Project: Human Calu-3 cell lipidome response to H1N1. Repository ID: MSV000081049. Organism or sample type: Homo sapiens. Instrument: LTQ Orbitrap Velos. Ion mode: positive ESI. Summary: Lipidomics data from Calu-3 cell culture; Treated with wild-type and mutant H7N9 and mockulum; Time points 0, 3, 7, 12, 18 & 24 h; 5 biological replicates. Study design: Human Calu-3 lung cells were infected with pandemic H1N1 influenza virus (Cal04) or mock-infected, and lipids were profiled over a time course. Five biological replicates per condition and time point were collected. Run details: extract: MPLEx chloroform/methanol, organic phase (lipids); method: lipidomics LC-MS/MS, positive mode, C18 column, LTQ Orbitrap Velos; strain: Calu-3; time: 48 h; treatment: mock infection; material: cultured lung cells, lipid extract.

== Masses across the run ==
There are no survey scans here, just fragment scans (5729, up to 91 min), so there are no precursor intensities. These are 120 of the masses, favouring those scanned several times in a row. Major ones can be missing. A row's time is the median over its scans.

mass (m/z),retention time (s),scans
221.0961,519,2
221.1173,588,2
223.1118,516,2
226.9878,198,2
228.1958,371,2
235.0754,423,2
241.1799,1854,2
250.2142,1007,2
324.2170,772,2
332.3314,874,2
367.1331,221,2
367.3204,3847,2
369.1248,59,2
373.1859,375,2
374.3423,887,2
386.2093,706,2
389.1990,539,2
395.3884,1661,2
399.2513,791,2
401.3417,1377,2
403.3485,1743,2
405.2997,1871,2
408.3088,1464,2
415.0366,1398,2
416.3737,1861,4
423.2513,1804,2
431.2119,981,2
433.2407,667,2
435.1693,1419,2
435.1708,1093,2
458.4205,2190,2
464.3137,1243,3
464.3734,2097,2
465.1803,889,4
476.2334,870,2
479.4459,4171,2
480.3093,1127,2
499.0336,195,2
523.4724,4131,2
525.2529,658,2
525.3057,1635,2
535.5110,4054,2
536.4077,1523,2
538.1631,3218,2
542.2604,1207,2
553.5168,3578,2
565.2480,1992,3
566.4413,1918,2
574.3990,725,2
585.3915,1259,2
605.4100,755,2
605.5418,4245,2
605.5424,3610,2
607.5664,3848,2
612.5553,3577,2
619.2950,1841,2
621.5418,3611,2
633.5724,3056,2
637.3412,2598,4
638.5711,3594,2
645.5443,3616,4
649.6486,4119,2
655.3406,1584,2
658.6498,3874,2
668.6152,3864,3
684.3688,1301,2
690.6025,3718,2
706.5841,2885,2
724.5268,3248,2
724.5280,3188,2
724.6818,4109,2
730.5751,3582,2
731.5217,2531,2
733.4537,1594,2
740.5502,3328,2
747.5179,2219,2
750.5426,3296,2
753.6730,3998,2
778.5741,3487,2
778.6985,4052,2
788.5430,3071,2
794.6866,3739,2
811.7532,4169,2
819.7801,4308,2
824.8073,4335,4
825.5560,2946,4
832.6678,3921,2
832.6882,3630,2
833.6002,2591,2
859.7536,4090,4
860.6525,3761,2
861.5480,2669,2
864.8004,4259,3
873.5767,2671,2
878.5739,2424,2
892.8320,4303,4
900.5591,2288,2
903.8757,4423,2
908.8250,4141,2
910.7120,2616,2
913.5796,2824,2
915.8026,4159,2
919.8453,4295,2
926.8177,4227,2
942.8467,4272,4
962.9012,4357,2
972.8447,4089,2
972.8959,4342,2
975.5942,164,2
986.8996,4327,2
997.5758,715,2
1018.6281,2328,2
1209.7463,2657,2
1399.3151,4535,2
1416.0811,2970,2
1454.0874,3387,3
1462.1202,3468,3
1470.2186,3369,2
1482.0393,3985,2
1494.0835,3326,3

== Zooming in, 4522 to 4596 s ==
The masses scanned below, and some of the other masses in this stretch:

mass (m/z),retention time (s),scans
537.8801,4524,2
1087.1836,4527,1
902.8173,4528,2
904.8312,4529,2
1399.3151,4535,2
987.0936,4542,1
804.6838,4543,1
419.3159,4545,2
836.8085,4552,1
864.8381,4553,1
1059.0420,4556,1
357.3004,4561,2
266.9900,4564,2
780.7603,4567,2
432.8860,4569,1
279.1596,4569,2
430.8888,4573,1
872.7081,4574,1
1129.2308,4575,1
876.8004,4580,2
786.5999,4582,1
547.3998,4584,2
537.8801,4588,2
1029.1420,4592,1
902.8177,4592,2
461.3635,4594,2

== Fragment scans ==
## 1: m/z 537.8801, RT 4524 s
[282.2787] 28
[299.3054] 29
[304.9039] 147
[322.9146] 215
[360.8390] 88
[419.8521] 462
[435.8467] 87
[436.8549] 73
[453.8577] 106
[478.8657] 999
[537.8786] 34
Likely inorganic or metal-containing ion. (p = 0.80)

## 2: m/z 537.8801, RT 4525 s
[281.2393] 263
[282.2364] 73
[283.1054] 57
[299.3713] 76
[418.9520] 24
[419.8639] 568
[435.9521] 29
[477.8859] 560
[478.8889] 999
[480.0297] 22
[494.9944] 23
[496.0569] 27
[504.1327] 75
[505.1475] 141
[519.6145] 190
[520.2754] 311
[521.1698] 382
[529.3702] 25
Likely inorganic or metal-containing ion. This scan alone may not settle the call. (p = 0.78)

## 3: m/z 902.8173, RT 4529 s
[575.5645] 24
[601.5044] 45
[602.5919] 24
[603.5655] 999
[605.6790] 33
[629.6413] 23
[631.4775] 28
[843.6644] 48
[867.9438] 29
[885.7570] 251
The ion is C57H108NO6+. This scan alone may not settle the call.

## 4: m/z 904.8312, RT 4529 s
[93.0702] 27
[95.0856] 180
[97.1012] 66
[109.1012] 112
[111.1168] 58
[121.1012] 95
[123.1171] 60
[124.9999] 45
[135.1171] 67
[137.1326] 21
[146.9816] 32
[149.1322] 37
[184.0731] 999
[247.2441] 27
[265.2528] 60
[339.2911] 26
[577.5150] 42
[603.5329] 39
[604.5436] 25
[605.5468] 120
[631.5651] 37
Small ions: 135.1171 C10H15+, 123.1171 C9H15+, 121.1012 C9H13+, 111.1168 C8H15+, 109.1012 C8H13+, 97.1012 C7H13+, 95.0856 C7H11+. No confident formula. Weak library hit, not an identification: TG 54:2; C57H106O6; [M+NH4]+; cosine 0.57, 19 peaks.

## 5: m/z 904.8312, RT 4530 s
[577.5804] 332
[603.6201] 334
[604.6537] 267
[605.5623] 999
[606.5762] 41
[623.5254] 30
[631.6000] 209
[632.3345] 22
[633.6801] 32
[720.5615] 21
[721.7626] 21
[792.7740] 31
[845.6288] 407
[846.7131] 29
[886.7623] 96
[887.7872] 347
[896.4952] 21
Best ion formula, uncertain: C57H110NO6+.

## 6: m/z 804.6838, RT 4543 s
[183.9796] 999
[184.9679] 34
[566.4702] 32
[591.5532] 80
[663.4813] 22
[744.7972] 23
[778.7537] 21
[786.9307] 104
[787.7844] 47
Best ion formula, uncertain: C46H95NO7P+. This scan alone may not settle the call.

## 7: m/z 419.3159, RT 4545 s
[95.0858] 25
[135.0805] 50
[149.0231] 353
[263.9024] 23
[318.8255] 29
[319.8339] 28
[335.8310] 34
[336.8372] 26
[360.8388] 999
Ion C26H43O4+, likely [M+H]+ of C26H42O4; structure open. Some main peaks are unassigned, so the spectrum may be mixed.

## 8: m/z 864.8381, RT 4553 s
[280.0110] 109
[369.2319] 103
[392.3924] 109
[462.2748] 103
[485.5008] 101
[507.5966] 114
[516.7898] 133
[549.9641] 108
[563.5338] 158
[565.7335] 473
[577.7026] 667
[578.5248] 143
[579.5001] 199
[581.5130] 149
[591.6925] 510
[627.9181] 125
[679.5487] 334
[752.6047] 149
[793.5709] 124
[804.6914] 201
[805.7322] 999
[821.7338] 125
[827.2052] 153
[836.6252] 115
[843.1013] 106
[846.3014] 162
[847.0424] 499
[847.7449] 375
Best ion formula, uncertain: C55H110NO5+.

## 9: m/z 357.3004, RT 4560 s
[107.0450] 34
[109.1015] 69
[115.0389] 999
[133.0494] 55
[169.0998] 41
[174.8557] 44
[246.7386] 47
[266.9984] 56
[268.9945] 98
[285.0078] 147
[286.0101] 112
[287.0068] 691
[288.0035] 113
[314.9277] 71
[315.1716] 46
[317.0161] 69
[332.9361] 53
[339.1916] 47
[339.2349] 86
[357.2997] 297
Ion C21H41O4+, likely [M+H]+ of C21H40O4; structure open.

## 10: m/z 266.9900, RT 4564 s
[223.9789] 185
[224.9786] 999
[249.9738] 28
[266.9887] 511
Likely inorganic or metal-containing ion. (p = 0.80)

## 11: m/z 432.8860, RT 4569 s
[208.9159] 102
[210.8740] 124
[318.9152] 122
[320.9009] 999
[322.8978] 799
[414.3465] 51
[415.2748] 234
Likely inorganic or metal-containing ion. This scan alone may not settle the call. (p = 0.78)

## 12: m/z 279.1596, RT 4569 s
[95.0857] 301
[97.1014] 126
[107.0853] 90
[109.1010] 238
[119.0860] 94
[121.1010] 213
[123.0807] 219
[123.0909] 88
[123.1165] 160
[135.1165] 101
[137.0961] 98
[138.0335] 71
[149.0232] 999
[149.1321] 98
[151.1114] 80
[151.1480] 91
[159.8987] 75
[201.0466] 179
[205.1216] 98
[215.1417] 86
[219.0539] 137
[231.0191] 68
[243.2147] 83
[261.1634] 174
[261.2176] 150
Ion C16H23O4+, likely [M+H]+ of C16H22O4; structure open. (p = 0.95). Class: Benzene and substituted derivatives.
Structure candidates for C16H22O4 [M+H]+, most likely first: Dibutyl phthalate, CCCCOC(=O)c1ccccc1C(=O)OCCCC (0.16); Diisobutyl phthalate, CC(C)COC(=O)c1ccccc1C(=O)OCC(C)C (0.03); not listed (0.81)
Fragment ions: m/z 95.0857 C7H11+; m/z 97.1014 C7H13+; m/z 107.0853 C8H11+; m/z 109.1010 C8H13+; m/z 119.0860 C9H11+; m/z 121.1010 C9H13+; m/z 123.0807 C8H11O+; m/z 123.1165 C9H15+; m/z 135.1165 C10H15+; m/z 137.0961 C9H13O+; m/z 149.0232 C8H5O3+; m/z 149.1321 C11H17+; m/z 151.1114 C10H15O+; m/z 151.1480 C11H19+; m/z 205.1216 C13H17O2+

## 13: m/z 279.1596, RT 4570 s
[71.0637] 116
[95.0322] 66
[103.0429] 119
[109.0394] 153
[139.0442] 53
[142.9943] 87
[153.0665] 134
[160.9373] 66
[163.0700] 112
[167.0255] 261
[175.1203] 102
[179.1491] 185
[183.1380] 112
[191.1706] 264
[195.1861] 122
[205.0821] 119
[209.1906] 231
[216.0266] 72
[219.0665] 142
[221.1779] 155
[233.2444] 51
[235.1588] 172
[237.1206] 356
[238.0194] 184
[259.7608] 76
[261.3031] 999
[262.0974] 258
The ion is C16H23O4+. This scan alone may not settle the call.

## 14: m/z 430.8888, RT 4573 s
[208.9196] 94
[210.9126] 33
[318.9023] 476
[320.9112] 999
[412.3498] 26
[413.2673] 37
Likely inorganic or metal-containing ion. This scan alone may not settle the call. (p = 0.77)

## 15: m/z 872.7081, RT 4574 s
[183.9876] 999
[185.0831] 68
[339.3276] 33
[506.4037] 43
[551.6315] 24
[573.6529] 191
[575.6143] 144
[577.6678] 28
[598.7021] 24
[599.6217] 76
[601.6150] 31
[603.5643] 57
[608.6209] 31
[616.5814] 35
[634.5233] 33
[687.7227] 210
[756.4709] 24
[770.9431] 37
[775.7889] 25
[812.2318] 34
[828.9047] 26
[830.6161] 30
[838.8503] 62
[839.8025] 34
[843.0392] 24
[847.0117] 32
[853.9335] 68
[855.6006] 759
Best ion formula, uncertain: C50H99NO8P+. This scan alone may not settle the call.

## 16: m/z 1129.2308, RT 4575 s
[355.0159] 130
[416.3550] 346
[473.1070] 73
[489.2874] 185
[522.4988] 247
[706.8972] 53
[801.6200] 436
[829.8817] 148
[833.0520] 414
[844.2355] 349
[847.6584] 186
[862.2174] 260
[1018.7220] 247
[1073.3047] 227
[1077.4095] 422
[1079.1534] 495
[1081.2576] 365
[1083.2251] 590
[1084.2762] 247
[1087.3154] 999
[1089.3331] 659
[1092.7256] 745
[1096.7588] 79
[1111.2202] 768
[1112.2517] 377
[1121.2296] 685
Mass differences fit H2O to 1111.2202, CH2O2 to 1083.2251. No confident formula. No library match.

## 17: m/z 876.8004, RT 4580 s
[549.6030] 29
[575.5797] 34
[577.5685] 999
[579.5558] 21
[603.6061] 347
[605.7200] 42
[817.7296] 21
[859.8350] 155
The ion is C55H106NO6+. This scan alone may not settle the call.

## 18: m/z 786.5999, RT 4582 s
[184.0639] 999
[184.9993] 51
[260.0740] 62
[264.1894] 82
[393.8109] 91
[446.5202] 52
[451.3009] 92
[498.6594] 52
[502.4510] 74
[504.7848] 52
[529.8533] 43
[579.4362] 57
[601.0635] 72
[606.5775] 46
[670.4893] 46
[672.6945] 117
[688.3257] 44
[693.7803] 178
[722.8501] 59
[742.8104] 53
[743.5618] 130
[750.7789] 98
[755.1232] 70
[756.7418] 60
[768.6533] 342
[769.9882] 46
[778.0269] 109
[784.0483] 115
Best ion formula, uncertain: C44H85NO8P+. (p = 0.58). Class: Glycerophospholipids.
Fragment ions: m/z 184.9993 C7H6O4P+; m/z 579.4362 C31H64O7P+; m/z 743.5618 C42H80O8P+

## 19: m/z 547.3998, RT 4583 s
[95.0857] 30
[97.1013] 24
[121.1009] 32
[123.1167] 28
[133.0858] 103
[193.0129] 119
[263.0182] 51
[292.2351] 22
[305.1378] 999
Ion C33H55O6+, likely [M+H]+ of C33H54O6; structure open. (p = 0.96). Class: Benzene and substituted derivatives.
Structure candidates for C33H54O6 [M+H]+, most likely first: Tris(2-ethylhexyl)trimellitate, CCCCC(CC)COC(=O)c1ccc(C(=O)OCC(CC)CCCC)c(C(=O)OCC(CC)CCCC)c1 (0.25); trioctyl benzene-1,2,4-tricarboxylate, CCCCCCCCOC(=O)c1ccc(C(=O)OCCCCCCCC)c(C(=O)OCCCCCCCC)c1 (0.19); tris(6-methylheptyl) benzene-1,2,4-tricarboxylate, CC(C)CCCCCOC(=O)c1ccc(C(=O)OCCCCCC(C)C)c(C(=O)OCCCCCC(C)C)c1 (0.05); not listed (0.51)
Fragment ions: m/z 193.0129 C9H5O5+; m/z 305.1378 C17H21O5+

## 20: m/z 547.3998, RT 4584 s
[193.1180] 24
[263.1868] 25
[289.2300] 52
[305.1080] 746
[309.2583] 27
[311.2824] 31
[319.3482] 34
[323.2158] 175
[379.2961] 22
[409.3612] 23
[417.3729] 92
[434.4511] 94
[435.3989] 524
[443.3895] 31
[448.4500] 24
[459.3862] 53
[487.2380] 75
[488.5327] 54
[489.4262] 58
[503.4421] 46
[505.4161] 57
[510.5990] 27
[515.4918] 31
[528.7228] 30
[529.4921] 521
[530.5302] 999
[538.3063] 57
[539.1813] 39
The ion is C33H55O6+. This scan alone may not settle the call. Some main peaks are unassigned, so the spectrum may be mixed.

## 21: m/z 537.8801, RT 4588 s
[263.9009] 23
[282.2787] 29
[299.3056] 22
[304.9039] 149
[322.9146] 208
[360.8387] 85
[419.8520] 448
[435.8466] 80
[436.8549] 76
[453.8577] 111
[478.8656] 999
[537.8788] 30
Likely inorganic or metal-containing ion. (p = 0.80)

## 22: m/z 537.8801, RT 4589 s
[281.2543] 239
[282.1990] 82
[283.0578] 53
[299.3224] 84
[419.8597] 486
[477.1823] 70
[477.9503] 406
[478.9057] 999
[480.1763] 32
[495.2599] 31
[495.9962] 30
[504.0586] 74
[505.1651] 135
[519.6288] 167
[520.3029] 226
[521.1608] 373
Likely inorganic or metal-containing ion. This scan alone may not settle the call. (p = 0.78)

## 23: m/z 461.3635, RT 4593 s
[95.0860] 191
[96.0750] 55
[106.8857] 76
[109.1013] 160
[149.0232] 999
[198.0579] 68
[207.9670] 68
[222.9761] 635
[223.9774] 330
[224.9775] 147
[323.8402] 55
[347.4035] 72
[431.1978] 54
Small ions: 109.1013 C8H13+, 95.0860 C7H11+. No confident formula. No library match.

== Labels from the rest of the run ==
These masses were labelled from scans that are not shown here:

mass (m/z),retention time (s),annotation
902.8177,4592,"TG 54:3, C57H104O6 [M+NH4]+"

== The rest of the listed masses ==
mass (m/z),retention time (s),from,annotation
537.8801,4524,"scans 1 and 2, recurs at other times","probably an inorganic or metal-containing ion (perhaps background, or a peak's tail)"
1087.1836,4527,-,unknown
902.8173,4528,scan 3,probably C57H108NO6+
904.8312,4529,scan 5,tentatively C57H110NO6+
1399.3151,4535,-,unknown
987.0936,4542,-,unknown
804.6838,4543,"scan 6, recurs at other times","tentatively C46H95NO7P+ (perhaps background, or a peak's tail)"
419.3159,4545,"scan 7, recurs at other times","probably C26H42O4 [M+H]+ (the spectrum may be mixed) (perhaps background, or a peak's tail)"
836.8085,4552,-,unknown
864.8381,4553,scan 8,tentatively C55H110NO5+
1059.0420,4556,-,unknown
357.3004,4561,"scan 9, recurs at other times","probably C21H40O4 [M+H]+ (perhaps background, or a peak's tail)"
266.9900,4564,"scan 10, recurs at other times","probably an inorganic or metal-containing ion (perhaps background, or a peak's tail)"
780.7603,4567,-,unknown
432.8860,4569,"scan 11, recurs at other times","probably an inorganic or metal-containing ion (perhaps background, or a peak's tail)"
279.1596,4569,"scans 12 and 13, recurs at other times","probably C16H22O4 [M+H]+ (perhaps background, or a peak's tail)"
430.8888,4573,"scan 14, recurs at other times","probably an inorganic or metal-containing ion (perhaps background, or a peak's tail)"
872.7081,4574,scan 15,tentatively C50H99NO8P+
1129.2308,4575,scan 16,unknown
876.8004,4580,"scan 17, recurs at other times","probably C55H106NO6+ (perhaps background, or a peak's tail)"
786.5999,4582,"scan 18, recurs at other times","tentatively C44H85NO8P+ (perhaps background, or a peak's tail)"
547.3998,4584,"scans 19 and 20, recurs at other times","probably C33H54O6 [M+H]+ (perhaps background, or a peak's tail)"
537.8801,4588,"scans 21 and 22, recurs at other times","probably an inorganic or metal-containing ion (perhaps background, or a peak's tail)"
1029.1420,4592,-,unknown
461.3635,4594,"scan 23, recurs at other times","unknown (perhaps background, or a peak's tail)"